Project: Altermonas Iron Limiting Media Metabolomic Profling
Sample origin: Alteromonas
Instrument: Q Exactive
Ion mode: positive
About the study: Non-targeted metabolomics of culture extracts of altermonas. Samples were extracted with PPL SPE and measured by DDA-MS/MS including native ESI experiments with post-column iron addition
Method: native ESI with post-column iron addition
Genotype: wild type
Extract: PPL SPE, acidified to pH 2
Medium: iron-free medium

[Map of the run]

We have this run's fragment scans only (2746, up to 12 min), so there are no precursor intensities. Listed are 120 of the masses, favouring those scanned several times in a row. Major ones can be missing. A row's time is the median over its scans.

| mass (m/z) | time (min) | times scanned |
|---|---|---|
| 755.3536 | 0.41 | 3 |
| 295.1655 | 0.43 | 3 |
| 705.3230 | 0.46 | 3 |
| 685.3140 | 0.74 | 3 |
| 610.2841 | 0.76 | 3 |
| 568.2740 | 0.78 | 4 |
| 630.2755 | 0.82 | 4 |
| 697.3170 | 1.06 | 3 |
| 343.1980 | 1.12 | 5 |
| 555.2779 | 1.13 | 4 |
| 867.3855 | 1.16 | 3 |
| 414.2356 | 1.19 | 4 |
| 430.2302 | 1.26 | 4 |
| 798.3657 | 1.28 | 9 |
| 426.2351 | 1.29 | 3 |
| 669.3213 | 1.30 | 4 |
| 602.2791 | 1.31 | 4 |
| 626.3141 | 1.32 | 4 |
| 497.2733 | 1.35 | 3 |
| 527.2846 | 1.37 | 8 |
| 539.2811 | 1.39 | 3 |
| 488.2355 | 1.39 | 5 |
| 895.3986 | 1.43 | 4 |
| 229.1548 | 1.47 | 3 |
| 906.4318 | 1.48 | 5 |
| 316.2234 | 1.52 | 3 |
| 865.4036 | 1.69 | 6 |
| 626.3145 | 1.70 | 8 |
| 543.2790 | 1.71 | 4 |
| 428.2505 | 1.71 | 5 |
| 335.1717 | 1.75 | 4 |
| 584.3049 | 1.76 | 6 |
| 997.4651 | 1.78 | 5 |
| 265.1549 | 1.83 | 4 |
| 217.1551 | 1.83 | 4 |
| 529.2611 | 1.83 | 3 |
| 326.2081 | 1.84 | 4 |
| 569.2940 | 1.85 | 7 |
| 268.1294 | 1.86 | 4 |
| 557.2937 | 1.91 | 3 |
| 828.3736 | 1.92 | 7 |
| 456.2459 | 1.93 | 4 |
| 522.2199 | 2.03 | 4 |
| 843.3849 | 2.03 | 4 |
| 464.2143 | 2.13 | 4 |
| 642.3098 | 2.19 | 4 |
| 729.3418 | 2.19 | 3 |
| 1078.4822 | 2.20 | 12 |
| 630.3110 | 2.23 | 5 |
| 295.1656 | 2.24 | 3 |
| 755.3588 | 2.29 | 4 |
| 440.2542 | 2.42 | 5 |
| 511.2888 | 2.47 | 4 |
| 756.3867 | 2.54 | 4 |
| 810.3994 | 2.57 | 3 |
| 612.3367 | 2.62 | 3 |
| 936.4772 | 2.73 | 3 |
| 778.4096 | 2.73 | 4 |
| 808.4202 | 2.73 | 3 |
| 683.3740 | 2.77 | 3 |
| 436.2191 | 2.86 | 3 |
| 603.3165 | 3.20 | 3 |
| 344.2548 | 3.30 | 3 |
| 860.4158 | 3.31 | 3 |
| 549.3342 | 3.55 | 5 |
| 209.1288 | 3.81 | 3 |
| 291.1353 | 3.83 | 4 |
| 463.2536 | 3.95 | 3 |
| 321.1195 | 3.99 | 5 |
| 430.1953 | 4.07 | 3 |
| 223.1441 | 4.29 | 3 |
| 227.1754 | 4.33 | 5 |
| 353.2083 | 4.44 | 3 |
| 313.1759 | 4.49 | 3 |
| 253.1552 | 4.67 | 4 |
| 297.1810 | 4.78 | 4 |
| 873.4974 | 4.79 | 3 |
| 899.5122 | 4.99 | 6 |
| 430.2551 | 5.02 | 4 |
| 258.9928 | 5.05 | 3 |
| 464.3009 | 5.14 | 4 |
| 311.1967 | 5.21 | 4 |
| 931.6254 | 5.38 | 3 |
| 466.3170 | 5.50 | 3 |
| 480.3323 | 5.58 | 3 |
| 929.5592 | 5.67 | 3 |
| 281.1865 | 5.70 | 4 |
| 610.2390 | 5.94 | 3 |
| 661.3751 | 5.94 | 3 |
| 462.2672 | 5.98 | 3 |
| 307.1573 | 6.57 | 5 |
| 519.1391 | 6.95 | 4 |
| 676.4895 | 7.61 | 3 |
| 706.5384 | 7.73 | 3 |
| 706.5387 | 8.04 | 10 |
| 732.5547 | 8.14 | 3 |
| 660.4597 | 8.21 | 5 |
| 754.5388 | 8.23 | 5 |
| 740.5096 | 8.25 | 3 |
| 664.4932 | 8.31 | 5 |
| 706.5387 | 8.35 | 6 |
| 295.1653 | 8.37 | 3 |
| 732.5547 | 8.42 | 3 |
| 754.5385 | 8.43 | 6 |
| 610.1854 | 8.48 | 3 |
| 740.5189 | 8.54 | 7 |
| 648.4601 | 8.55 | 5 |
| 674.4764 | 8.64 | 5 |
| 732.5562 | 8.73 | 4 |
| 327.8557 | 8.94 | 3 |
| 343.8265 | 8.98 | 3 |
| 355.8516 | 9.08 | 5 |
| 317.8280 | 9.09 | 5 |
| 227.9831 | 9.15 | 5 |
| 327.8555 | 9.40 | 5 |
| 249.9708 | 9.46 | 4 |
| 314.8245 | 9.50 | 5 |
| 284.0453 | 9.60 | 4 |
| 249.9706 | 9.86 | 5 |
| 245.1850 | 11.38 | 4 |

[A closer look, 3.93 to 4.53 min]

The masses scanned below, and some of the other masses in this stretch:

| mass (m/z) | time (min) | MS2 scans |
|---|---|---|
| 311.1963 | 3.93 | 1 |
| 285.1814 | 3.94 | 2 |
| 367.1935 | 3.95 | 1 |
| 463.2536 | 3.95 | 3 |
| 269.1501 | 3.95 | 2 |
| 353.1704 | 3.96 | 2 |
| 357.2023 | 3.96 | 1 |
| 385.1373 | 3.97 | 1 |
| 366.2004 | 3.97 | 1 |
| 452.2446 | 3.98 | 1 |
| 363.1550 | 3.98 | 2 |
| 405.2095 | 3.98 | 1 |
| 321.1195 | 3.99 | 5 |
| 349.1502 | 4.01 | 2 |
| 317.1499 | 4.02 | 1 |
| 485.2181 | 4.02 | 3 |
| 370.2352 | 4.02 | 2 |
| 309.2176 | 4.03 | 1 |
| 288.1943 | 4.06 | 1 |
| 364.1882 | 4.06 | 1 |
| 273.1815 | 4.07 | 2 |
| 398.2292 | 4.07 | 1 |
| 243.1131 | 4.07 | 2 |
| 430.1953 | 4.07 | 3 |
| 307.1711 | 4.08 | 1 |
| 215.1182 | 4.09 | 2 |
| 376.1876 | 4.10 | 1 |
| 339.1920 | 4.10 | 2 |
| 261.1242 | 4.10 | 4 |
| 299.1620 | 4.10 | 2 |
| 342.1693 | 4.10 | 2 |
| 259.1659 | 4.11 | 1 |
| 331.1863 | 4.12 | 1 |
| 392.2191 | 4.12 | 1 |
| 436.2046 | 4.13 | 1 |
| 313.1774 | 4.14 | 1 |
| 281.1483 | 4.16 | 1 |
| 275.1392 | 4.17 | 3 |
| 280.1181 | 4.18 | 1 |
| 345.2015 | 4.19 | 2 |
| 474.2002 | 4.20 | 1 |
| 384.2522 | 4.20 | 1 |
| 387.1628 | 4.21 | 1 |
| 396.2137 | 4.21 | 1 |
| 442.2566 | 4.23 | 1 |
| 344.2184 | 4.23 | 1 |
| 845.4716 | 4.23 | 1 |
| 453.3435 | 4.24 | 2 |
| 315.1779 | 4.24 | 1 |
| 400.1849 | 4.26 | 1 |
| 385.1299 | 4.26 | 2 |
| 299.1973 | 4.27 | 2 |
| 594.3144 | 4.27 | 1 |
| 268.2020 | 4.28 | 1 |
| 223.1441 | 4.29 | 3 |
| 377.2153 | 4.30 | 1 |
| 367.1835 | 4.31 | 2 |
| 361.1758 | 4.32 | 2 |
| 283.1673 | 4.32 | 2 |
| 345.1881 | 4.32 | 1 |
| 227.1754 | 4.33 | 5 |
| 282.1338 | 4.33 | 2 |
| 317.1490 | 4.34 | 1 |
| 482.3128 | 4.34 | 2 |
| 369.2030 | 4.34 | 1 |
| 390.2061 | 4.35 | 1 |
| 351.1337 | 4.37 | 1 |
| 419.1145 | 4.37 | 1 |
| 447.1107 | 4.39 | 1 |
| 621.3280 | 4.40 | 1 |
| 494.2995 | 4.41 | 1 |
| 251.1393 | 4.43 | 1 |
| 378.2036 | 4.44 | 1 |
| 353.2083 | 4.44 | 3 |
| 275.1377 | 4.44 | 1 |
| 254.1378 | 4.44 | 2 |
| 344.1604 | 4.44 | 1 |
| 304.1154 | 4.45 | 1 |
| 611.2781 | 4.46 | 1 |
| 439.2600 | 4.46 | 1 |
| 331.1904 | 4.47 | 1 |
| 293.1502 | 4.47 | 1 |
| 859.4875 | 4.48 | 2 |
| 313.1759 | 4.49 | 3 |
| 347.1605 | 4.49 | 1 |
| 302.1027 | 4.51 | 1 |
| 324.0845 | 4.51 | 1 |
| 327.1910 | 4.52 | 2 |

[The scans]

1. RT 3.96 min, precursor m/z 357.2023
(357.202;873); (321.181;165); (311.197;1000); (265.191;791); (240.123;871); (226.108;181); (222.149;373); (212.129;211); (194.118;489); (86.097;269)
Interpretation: C17H29N2O6+; most likely C17H28N2O6 as [M+H]+. No structure assigned. Likely class: Carboxylic acids and derivatives.
Fragment ions:
86.097 C5H12N+
194.118 C11H16NO2+ loss of C6H13NO4
212.129 C11H18NO3+ loss of C6H11NO3
222.149 C13H20NO2+ loss of C4H9NO4
226.108 C11H16NO4+ loss of C6H13NO2
240.123 C12H18NO4+ loss of C5H11NO2
265.191 C15H25N2O2+ loss of C2H4O4
311.197 C16H27N2O4+ loss of CH2O2
321.181 C17H25N2O4+ loss of 2 H2O
357.202 C17H29N2O6+ precursor

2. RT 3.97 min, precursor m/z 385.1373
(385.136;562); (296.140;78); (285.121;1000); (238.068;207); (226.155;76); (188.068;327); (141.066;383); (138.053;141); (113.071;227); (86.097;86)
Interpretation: C18H22N2NaO6+; most likely C18H22N2O6 as [M+Na]+. No structure assigned. Likely class: Carboxylic acids and derivatives. Another ion of the same compound would help confirm this.
Fragment ions:
86.097 C5H12N+
113.071 C5H9N2O+
138.053 C5H9NNaO2+
141.066 C6H9N2O2+
188.068 C9H11NNaO2+ loss of C9H11NO4
238.068 C9H13NNaO5+ loss of C9H9NO
285.121 C14H18N2NaO3+ loss of C4H4O3
385.136 C18H22N2NaO6+ precursor

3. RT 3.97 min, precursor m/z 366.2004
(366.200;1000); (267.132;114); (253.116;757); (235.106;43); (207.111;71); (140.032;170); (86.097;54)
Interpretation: C16H29N3NaO5+; most likely C16H29N3O5 as [M+Na]+. No structure assigned.
Fragment ions:
86.097 C5H12N+
140.032 C4H7NNaO3+
207.111 C9H16N2NaO2+ loss of C7H13NO3
235.106 C10H16N2NaO3+ loss of C6H13NO2
253.116 C10H18N2NaO4+ loss of C6H11NO
267.132 C11H20N2NaO4+ loss of C5H9NO
366.200 C16H29N3NaO5+ precursor

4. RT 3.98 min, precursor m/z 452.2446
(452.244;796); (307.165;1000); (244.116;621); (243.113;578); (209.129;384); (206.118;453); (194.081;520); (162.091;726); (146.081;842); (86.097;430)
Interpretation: Small ions: 146.081 C6H12NO3+, 86.097 C5H12N+. Commonly read as 86.097 (leucine or isoleucine immonium), though other structures fit. Ranked ion formulas (unconfirmed): C19H38N3O7S+ 0.11.

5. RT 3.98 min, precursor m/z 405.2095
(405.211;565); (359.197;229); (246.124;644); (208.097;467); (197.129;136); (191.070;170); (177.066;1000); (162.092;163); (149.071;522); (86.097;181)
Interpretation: Small ions: 86.097 C5H12N+. Commonly read as 86.097 (leucine or isoleucine immonium), though other structures fit.

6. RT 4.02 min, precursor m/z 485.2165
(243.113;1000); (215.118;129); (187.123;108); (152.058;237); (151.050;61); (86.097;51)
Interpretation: The ion is C28H29N4O4+.
Fragment ions:
86.097 C5H12N+
151.050 C7H7N2O2+
152.058 C7H8N2O2+•
187.123 C12H15N2+
215.118 C13H15N2O+
243.113 C14H15N2O2+

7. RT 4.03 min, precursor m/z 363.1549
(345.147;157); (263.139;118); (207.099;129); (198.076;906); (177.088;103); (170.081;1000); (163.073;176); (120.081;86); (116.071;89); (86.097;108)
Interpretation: Elutes with scan 2, and the two masses fit one molecule, C18H22N2O6, as [M+Na]+ there and [M+H]+ here. So this ion is probably C18H23N2O6+.
Possible structures for C18H22N2O6 [M+H]+ (probability):
O=C(O)CCC(=O)N1CCCC1C(=O)NC(Cc1ccccc1)C(=O)O (in silico): 0.19
none of these: 0.81
Fragment ions:
86.097 C5H12N+
116.071 C5H10NO2+
120.081 C8H10N+
170.081 C8H12NO3+ loss of C10H11NO3
198.076 C9H12NO4+ loss of C9H11NO2
263.139 C14H19N2O3+ loss of C4H4O3

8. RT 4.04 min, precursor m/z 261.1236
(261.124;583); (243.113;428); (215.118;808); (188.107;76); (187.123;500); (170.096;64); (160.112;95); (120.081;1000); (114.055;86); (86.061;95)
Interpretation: Likely cyclo(-L-Phe-D-6-Hyp), O=C1C(Cc2ccccc2)N=C(O)C2(O)CCCN12 or a close isomer (C14H16N2O3, [M+H]+). Likely class: Carboxylic acids and derivatives.
Fragment ions:
86.061 C4H8NO+ loss of C10H9NO2
114.055 C5H8NO2+ loss of C9H9NO
120.081 C8H10N+ loss of C6H7NO3
160.112 C11H14N+ loss of C3H3NO3
170.096 C12H12N+ loss of C2H5NO3
187.123 C12H15N2+ loss of C2H2O3
188.107 C12H14NO+ loss of C2H3NO2
215.118 C13H15N2O+ loss of CH2O2
243.113 C14H15N2O2+ loss of H2O
261.124 C14H17N2O3+ precursor

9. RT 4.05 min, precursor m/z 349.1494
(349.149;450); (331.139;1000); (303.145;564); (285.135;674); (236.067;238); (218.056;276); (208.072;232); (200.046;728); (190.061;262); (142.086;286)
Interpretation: Ion formula probably C16H21N4O5+.
Fragment ions:
142.086 C7H12NO2+
190.061 C9H8N3O2+ loss of C7H13NO3
200.046 C10H6N3O2+ loss of C6H15NO3
208.072 C9H10N3O3+ loss of C7H11NO2
218.056 C10H8N3O3+ loss of C6H13NO2
236.067 C10H10N3O4+ loss of C6H11NO
285.135 C15H17N4O2+ loss of CH2O2 + H2O
303.145 C15H19N4O3+ loss of CH2O2
331.139 C16H19N4O4+ loss of H2O
349.149 C16H21N4O5+ precursor

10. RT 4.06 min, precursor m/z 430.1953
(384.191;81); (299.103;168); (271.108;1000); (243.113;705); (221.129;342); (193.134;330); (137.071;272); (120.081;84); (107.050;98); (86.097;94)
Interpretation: C22H28N3O6+; most likely C22H27N3O6 as [M+H]+. No structure assigned.
Fragment ions:
86.097 C5H12N+
107.050 C7H7O+
120.081 C8H10N+
137.071 C7H9N2O+
193.134 C11H17N2O+
221.129 C12H17N2O2+
243.113 C14H15N2O2+ loss of C8H13NO4
271.108 C15H15N2O3+ loss of C7H13NO3
299.103 C16H15N2O4+ loss of C6H13NO2
384.191 C21H26N3O4+ loss of CH2O2

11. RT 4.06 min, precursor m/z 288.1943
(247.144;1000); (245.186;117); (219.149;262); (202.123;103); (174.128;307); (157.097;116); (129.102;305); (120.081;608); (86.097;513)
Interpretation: Small ions: 174.128 C12H16N+, 120.081 C8H10N+, 86.097 C5H12N+. Commonly read as 120.081 (phenylalanine immonium), 86.097 (leucine or isoleucine immonium), though other structures fit.

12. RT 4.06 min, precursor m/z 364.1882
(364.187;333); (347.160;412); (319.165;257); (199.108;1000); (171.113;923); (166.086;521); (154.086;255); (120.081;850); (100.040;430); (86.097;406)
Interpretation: Small ions: 120.081 C8H10N+, 100.040 C4H6NO2+, 86.097 C5H12N+. Commonly read as 120.081 (phenylalanine immonium), 86.097 (leucine or isoleucine immonium), though other structures fit. Ranked ion formulas (unconfirmed): C18H26N3O5+ 0.42.

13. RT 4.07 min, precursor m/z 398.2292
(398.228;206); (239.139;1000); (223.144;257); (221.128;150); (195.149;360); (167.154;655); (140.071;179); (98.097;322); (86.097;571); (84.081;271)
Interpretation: C19H32N3O6+; most likely C19H31N3O6 as [M+H]+. No structure assigned. Likely class: Carboxylic acids and derivatives.
Fragment ions:
84.081 C5H10N+
86.097 C5H12N+
98.097 C6H12N+
140.071 C7H10NO2+
167.154 C10H19N2+
195.149 C11H19N2O+
221.128 C12H17N2O2+ loss of C7H15NO4
223.144 C12H19N2O2+ loss of C7H13NO4
239.139 C12H19N2O3+ loss of C7H13NO3
398.228 C19H32N3O6+ precursor

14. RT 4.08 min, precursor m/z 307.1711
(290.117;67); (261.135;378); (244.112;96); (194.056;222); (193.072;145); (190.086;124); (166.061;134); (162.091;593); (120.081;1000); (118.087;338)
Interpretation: Unknown.

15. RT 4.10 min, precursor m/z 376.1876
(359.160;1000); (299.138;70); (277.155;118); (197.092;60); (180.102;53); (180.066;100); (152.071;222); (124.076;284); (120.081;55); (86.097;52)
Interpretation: C19H26N3O5+; most likely C19H25N3O5 as [M+H]+. No structure assigned.
Possible structures for C19H25N3O5 [M+H]+ (probability):
COC(=O)C(Cc1ccccc1)NC(=O)C1CCCN1C(=O)CCC(N)=O (in silico): 0.12
none of these: 0.88
Fragment ions:
86.097 C5H12N+
120.081 C8H10N+
124.076 C7H10NO+
152.071 C8H10NO2+
180.066 C9H10NO3+ loss of C10H16N2O2
180.102 C10H14NO2+ loss of C9H12N2O3
197.092 C9H13N2O3+ loss of C10H13NO2
277.155 C15H21N2O3+ loss of C4H5NO2
299.138 C17H19N2O3+ loss of C2H7NO2
359.160 C19H23N2O5+ loss of NH3

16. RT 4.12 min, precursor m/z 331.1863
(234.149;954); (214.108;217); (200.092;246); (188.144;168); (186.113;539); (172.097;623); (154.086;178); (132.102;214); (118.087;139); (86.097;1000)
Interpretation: C15H27N2O6+; most likely C15H26N2O6 as [M+H]+. No structure assigned. Likely class: Carboxylic acids and derivatives.
Possible structures for C15H26N2O6 [M+H]+ (probability):
CCC(C)C(NC(=O)C(NC(=O)CCC(=O)O)C(C)C)C(=O)O (in silico): 0.06
CC(C)CC(NC(=O)C(NC(=O)CCC(=O)O)C(C)C)C(=O)O (in silico): 0.04
none of these: 0.90
Fragment ions:
86.097 C5H12N+
118.087 C5H12NO2+
132.102 C6H14NO2+ loss of C9H13NO4
154.086 C8H12NO2+ loss of C7H15NO4
172.097 C8H14NO3+ loss of C7H13NO3
186.113 C9H16NO3+ loss of C6H11NO3
188.144 C13H18N+
200.092 C9H14NO4+ loss of C6H13NO2
214.108 C10H16NO4+ loss of C5H11NO2
234.149 C14H20NO2+

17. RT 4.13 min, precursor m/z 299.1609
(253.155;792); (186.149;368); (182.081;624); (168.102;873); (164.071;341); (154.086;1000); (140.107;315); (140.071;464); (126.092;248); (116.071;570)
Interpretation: C14H23N2O5+; most likely C14H22N2O5 as [M+H]+. No structure assigned.
Fragment ions:
116.071 C5H10NO2+ loss of C9H13NO3
126.092 C7H12NO+ loss of C7H11NO4
140.071 C7H10NO2+ loss of C7H13NO3
140.107 C8H14NO+ loss of C6H9NO4
154.086 C8H12NO2+ loss of C6H11NO3
164.071 C9H10NO2+ loss of C5H13NO3
168.102 C9H14NO2+ loss of C5H9NO3
182.081 C9H12NO3+ loss of C5H11NO2
186.149 C10H20NO2+ loss of C4H3NO3
253.155 C13H21N2O3+ loss of CH2O2

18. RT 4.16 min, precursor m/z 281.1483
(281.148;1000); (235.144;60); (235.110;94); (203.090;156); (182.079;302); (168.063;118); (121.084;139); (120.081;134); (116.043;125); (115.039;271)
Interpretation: Small ions: 120.081 C8H10N+, 115.039 C5H7O3+. Commonly read as 120.081 (phenylalanine immonium), though other structures fit.

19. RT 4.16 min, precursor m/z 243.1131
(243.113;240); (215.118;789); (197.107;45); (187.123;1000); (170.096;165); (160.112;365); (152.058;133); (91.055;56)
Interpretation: The ion is C14H15N2O2+.
Fragment ions:
91.055 C7H7+ loss of C7H8N2O2
152.058 C7H8N2O2+•
160.112 C11H14N+ loss of C3HNO2
170.096 C12H12N+ loss of C2H3NO2
187.123 C12H15N2+ loss of C2O2
197.107 C13H13N2+ loss of CH2O2
215.118 C13H15N2O+ loss of CO
243.113 C14H15N2O2+ precursor

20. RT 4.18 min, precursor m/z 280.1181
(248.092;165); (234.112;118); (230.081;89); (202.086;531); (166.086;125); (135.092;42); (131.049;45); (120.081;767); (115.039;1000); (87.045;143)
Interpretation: C14H18NO5+; most likely C14H17NO5 as [M+H]+. No structure assigned. Likely class: Carboxylic acids and derivatives.
Possible structures for C14H17NO5 [M+H]+ (probability):
2-[(4-methoxy-4-oxobutanoyl)amino]-3-phenylpropanoic acid, COC(=O)CCC(=O)NC(Cc1ccccc1)C(=O)O (in silico): 0.19
none of these: 0.81
Fragment ions:
87.045 C4H7O2+ loss of C10H11NO3
115.039 C5H7O3+ loss of C9H11NO2
120.081 C8H10N+ loss of C6H8O5
131.049 C9H7O+ loss of C5H11NO4
166.086 C9H12NO2+ loss of C5H6O3
202.086 C12H12NO2+ loss of C2H6O3
230.081 C13H12NO3+
234.112 C13H16NO3+ loss of CH2O2
248.092 C13H14NO4+ loss of CH4O

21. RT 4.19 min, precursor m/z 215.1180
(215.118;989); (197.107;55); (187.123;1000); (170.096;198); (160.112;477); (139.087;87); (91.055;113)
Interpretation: The ion is C13H15N2O+.
Fragment ions:
91.055 C7H7+ loss of C6H8N2O
139.087 C7H11N2O+ loss of C6H4
160.112 C11H14N+ loss of C2HNO
170.096 C12H12N+ loss of CH3NO
187.123 C12H15N2+ loss of CO
197.107 C13H13N2+ loss of H2O
215.118 C13H15N2O+ precursor

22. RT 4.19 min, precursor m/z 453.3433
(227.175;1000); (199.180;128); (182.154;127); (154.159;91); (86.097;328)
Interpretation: The ion is C24H45N4O4+. Likely class: Carboxylic acids and derivatives.
Fragment ions:
86.097 C5H12N+
154.159 C10H20N+
182.154 C11H20NO+
199.180 C11H23N2O+
227.175 C12H23N2O2+

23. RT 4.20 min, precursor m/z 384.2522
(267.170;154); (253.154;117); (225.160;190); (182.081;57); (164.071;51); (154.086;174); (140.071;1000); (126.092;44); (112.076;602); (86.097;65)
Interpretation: C19H34N3O5+; most likely C19H33N3O5 as [M+H]+. No structure assigned.
Fragment ions:
86.097 C5H12N+
112.076 C6H10NO+
126.092 C7H12NO+
140.071 C7H10NO2+
154.086 C8H12NO2+
164.071 C9H10NO2+
182.081 C9H12NO3+
225.160 C12H21N2O2+ loss of C7H13NO3
253.154 C13H21N2O3+ loss of C6H13NO2
267.170 C14H23N2O3+ loss of C5H11NO2

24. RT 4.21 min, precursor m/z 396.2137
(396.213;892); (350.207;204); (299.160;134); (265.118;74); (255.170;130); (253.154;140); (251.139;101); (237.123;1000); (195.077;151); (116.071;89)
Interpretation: C19H30N3O6+; most likely C19H29N3O6 as [M+H]+. No structure assigned. Likely class: Carboxylic acids and derivatives.
Fragment ions:
116.071 C5H10NO2+
195.077 C9H11N2O3+
237.123 C12H17N2O3+ loss of C7H13NO3
251.139 C13H19N2O3+ loss of C6H11NO3
253.154 C13H21N2O3+ loss of C6H9NO3
255.170 C13H23N2O3+ loss of C6H7NO3
265.118 C13H17N2O4+ loss of C6H13NO2
299.160 C14H23N2O5+ loss of C5H7NO
350.207 C18H28N3O4+ loss of CH2O2
396.213 C19H30N3O6+ precursor

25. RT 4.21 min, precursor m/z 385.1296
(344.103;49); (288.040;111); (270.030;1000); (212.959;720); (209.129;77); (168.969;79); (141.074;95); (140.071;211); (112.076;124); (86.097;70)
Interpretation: Small ions: 112.076 C6H10NO+, 86.097 C5H12N+.

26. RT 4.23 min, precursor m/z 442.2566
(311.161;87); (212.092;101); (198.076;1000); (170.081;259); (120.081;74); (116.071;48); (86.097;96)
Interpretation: Ranked ion formulas (unconfirmed): C19H41NO8P+ 0.84. The first would be C19H40NO8P as [M+H]+. If C19H41NO8P+: peaks explained: 311.161 C13H28O6P+, 212.092 C10H14NO4+, 198.076 C9H12NO4+, 170.081 C8H12NO3+, 120.081 C8H10N+, 116.071 C5H10NO2+, 86.097 C5H12N+.

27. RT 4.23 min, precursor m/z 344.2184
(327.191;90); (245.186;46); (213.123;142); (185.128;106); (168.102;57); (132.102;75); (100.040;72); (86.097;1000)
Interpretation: C16H30N3O5+; most likely C16H29N3O5 as [M+H]+. No structure assigned. Likely class: Carboxylic acids and derivatives.
Fragment ions:
86.097 C5H12N+
100.040 C4H6NO2+
132.102 C6H14NO2+
168.102 C9H14NO2+ loss of C7H16N2O3
185.128 C9H17N2O2+ loss of C7H13NO3
213.123 C10H17N2O3+ loss of C6H13NO2
245.186 C12H25N2O3+ loss of C4H5NO2
327.191 C16H27N2O5+ loss of NH3

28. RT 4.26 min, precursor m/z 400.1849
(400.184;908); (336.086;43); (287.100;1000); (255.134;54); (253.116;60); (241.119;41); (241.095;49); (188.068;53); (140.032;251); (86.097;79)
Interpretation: C19H27N3NaO5+; most likely C19H27N3O5 as [M+Na]+. No structure assigned.
Fragment ions:
86.097 C5H12N+
140.032 C4H7NNaO3+
188.068 C9H11NNaO2+
241.095 C12H14N2NaO2+ loss of C7H13NO3
241.119 C11H17N2O4+ loss of C8H10NNaO
253.116 C10H18N2NaO4+ loss of C9H9NO
255.134 C12H19N2O4+ loss of C7H8NNaO
287.100 C13H16N2NaO4+ loss of C6H11NO
400.184 C19H27N3NaO5+ precursor

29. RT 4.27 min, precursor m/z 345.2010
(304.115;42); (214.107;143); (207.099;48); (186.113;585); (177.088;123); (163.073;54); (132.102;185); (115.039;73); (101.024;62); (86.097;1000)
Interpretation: C16H29N2O6+; most likely C16H28N2O6 as [M+H]+. No structure assigned. Likely class: Carboxylic acids and derivatives.
Fragment ions:
86.097 C5H12N+
101.024 C4H5O3+
115.039 C5H7O3+
132.102 C6H14NO2+
186.113 C9H16NO3+ loss of C7H13NO3
214.107 C10H16NO4+ loss of C6H13NO2

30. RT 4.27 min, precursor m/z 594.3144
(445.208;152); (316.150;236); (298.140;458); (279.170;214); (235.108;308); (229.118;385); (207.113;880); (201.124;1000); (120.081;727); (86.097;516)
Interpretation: C28H44N5O9+; most likely C28H43N5O9 as [M+H]+. No structure assigned. Likely class: Polypeptides.
Fragment ions:
86.097 C5H12N+
120.081 C8H10N+
201.124 C9H17N2O3+
207.113 C11H15N2O2+
229.118 C10H17N2O4+
235.108 C12H15N2O3+
279.170 C15H23N2O3+
298.140 C13H20N3O5+
316.150 C13H22N3O6+
445.208 C22H29N4O6+ loss of C6H15NO3

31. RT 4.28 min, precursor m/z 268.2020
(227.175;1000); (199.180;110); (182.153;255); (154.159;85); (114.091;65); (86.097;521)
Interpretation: The ion is C14H26N3O2+. Another ion of the same compound would help confirm this.
Fragment ions:
86.097 C5H12N+ loss of C9H14N2O2
114.091 C6H12NO+ loss of C8H14N2O
154.159 C10H20N+ loss of C4H6N2O2
182.153 C11H20NO+ loss of C3H6N2O
199.180 C11H23N2O+ loss of C3H3NO
227.175 C12H23N2O2+ loss of C2H3N

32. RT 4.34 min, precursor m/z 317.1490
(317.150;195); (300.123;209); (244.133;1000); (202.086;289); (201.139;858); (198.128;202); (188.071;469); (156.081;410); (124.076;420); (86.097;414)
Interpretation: C17H21N2O4+; most likely C17H20N2O4 as [M+H]+. No structure assigned.
Fragment ions:
86.097 C5H12N+
124.076 C7H10NO+ loss of C10H11NO3
156.081 C11H10N+ loss of C6H11NO4
188.071 C11H10NO2+ loss of C6H11NO2
198.128 C14H16N+ loss of C3H5NO4
201.139 C13H17N2+ loss of C4H4O4
202.086 C12H12NO2+ loss of C5H9NO2
244.133 C15H18NO2+ loss of C2H3NO2
300.123 C17H18NO4+ loss of NH3
317.150 C17H21N2O4+ precursor

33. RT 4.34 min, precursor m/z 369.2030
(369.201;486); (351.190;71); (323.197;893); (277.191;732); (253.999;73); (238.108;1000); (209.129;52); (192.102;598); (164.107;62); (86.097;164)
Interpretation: C18H29N2O6+; most likely C18H28N2O6 as [M+H]+. No structure assigned. Likely class: Carboxylic acids and derivatives.
Fragment ions:
86.097 C5H12N+
164.107 C10H14NO+
192.102 C11H14NO2+ loss of C7H15NO4
209.129 C11H17N2O2+ loss of C7H12O4
238.108 C12H16NO4+ loss of C6H13NO2
277.191 C16H25N2O2+ loss of C2H4O4
323.197 C17H27N2O4+ loss of CH2O2
351.190 C18H27N2O5+ loss of H2O
369.201 C18H29N2O6+ precursor

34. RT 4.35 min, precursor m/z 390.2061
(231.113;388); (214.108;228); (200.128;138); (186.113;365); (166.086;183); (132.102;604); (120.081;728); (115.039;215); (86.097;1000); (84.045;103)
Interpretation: Small ions: 132.102 C6H14NO2+, 120.081 C8H10N+, 115.039 C5H7O3+, 86.097 C5H12N+, 84.045 C4H6NO+. Commonly read as 120.081 (phenylalanine immonium), 86.097 (leucine or isoleucine immonium), though other structures fit. Ranked ion formulas (unconfirmed): C17H32N3O5S+ 0.23.

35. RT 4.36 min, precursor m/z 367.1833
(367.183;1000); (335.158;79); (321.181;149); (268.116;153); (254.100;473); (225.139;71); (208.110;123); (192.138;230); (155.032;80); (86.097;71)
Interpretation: C16H28N2NaO6+; most likely C16H28N2O6 as [M+Na]+. No structure assigned. Likely class: Carboxylic acids and derivatives.
Fragment ions:
86.097 C5H12N+
155.032 C5H8NaO4+
192.138 C12H18NO+ loss of C4H10NNaO5
225.139 C15H17N2+
254.100 C10H17NNaO5+ loss of C6H11NO
268.116 C11H19NNaO5+ loss of C5H9NO
335.158 C15H24N2NaO5+ loss of CH4O
367.183 C16H28N2NaO6+ precursor

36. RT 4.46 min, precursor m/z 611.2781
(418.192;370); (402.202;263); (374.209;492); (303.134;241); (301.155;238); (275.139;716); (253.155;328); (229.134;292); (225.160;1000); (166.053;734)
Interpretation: No annotation.

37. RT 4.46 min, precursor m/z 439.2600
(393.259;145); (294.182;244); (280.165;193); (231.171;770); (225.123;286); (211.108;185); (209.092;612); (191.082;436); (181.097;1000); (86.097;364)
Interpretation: Ion formula probably C26H35N2O4+. Another ion of the same compound would help confirm this.
Fragment ions:
86.097 C5H12N+
181.097 C9H13N2O2+
191.082 C10H11N2O2+
209.092 C10H13N2O3+
211.108 C10H15N2O3+
225.123 C11H17N2O3+
231.171 C11H23N2O3+
294.182 C17H26O4+•

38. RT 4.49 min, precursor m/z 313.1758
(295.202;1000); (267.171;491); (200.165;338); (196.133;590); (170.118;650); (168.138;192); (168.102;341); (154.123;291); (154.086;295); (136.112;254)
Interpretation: C15H25N2O5+; most likely C15H24N2O5 as [M+H]+. No structure assigned. Likely class: Carboxylic acids and derivatives.
Fragment ions:
136.112 C9H14N+ loss of C6H11NO5
154.086 C8H12NO2+ loss of C7H13NO3
154.123 C9H16NO+ loss of C6H9NO4
168.102 C9H14NO2+ loss of C6H11NO3
168.138 C10H18NO+ loss of C5H7NO4
170.118 C9H16NO2+ loss of C6H9NO3
196.133 C11H18NO2+ loss of C4H7NO3
200.165 C11H22NO2+ loss of C4H3NO3
267.171 C14H23N2O3+ loss of CH2O2

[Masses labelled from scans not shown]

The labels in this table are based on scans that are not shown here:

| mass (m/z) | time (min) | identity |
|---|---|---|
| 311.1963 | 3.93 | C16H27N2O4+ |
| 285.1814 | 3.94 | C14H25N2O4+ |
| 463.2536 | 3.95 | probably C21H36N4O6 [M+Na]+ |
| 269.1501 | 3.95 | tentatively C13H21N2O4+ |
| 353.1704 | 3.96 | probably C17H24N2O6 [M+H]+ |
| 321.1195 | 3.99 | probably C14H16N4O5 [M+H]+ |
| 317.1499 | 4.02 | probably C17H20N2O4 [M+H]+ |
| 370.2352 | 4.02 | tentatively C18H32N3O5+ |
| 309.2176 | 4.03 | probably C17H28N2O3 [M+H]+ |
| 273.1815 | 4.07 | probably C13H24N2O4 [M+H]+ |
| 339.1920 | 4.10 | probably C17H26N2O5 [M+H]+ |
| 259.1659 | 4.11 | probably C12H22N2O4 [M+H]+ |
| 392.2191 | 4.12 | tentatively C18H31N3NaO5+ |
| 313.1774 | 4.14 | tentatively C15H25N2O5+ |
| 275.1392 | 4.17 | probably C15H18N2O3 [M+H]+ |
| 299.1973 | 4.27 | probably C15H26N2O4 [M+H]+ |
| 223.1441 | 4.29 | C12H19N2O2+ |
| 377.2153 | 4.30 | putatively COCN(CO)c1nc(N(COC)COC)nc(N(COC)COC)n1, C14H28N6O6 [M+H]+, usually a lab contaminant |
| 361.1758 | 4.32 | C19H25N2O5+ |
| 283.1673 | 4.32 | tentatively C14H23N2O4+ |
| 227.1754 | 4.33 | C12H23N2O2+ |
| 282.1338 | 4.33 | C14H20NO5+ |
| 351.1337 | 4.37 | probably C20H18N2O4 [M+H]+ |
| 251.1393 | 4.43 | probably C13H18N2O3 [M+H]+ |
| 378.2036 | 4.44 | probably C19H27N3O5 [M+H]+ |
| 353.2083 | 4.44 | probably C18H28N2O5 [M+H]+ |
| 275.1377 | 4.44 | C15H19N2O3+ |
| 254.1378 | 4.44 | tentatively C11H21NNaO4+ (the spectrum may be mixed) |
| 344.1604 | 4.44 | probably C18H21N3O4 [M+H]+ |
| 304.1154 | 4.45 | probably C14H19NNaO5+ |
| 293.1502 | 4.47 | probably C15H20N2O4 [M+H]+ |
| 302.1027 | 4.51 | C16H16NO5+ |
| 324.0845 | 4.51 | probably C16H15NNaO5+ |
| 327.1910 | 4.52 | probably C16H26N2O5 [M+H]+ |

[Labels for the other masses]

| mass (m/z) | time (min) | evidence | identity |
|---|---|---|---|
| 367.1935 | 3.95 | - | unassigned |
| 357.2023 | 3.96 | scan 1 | probably C17H28N2O6 [M+H]+ |
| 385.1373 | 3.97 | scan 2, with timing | probably [M+Na]+ of the molecule that gives 363.1550 (C18H22N2O6) |
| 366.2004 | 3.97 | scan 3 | probably C16H29N3O5 [M+Na]+ |
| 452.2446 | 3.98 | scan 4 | unassigned |
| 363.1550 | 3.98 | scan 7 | probably C18H22N2O6 [M+H]+ |
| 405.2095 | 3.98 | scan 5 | unassigned |
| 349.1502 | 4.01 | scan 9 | tentatively C16H21N4O5+ |
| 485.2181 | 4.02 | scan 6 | C28H29N4O4+ |
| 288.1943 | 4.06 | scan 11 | unassigned |
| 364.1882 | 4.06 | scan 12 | unassigned |
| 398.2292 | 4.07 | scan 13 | probably C19H31N3O6 [M+H]+ |
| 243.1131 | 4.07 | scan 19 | C14H15N2O2+ |
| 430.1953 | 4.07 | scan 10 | probably C22H27N3O6 [M+H]+ |
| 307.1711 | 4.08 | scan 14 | unassigned |
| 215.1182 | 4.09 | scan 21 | C13H15N2O+ |
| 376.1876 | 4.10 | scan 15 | probably C19H25N3O5 [M+H]+ |
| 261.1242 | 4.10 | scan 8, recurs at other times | likely cyclo(-L-Phe-D-6-Hyp) or an isomer, C14H16N2O3 [M+H]+ (perhaps background, or a peak's tail) |
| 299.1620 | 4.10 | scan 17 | probably C14H22N2O5 [M+H]+ |
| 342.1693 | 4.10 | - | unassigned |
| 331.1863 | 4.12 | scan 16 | probably C15H26N2O6 [M+H]+ |
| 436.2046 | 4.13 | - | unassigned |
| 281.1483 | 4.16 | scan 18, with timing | probably [M+Na]+ of the molecule that gives 259.1659 (C12H22N2O4) |
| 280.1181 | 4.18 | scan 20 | probably C14H17NO5 [M+H]+ |
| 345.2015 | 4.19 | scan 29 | probably C16H28N2O6 [M+H]+ |
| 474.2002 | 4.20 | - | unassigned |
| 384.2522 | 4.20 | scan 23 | probably C19H33N3O5 [M+H]+ |
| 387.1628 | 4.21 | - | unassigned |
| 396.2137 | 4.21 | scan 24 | probably C19H29N3O6 [M+H]+ |
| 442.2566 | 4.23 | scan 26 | unassigned |
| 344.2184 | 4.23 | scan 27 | probably C16H29N3O5 [M+H]+ |
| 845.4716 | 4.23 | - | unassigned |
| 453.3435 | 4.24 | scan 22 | C24H45N4O4+ |
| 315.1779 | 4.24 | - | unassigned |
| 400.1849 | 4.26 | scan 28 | probably C19H27N3O5 [M+Na]+ |
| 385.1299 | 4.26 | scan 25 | unassigned |
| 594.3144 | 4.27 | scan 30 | probably C28H43N5O9 [M+H]+ |
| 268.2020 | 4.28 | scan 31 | probably C14H26N3O2+ |
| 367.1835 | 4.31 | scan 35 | probably C16H28N2O6 [M+Na]+ |
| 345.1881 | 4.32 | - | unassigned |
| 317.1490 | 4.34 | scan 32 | probably C17H20N2O4 [M+H]+ |
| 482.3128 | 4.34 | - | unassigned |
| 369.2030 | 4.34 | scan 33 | probably C18H28N2O6 [M+H]+ |
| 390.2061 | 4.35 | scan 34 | unassigned |
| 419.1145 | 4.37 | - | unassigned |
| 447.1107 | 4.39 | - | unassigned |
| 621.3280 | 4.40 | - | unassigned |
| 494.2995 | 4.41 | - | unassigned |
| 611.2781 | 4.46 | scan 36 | unassigned |
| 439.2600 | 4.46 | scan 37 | tentatively C26H35N2O4+ |
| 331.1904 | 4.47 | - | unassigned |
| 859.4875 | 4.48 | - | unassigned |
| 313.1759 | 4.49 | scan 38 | probably C15H24N2O5 [M+H]+ |
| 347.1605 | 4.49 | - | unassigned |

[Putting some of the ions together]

- At 3.98 min, 2 masses probably come from one molecule, C18H22N2O6: 363.1550 [M+H]+ and 385.1373 [M+Na]+.
- At 4.11 min, 2 masses probably come from one molecule, C12H22N2O4: 259.1659 [M+H]+ and 281.1483 [M+Na]+.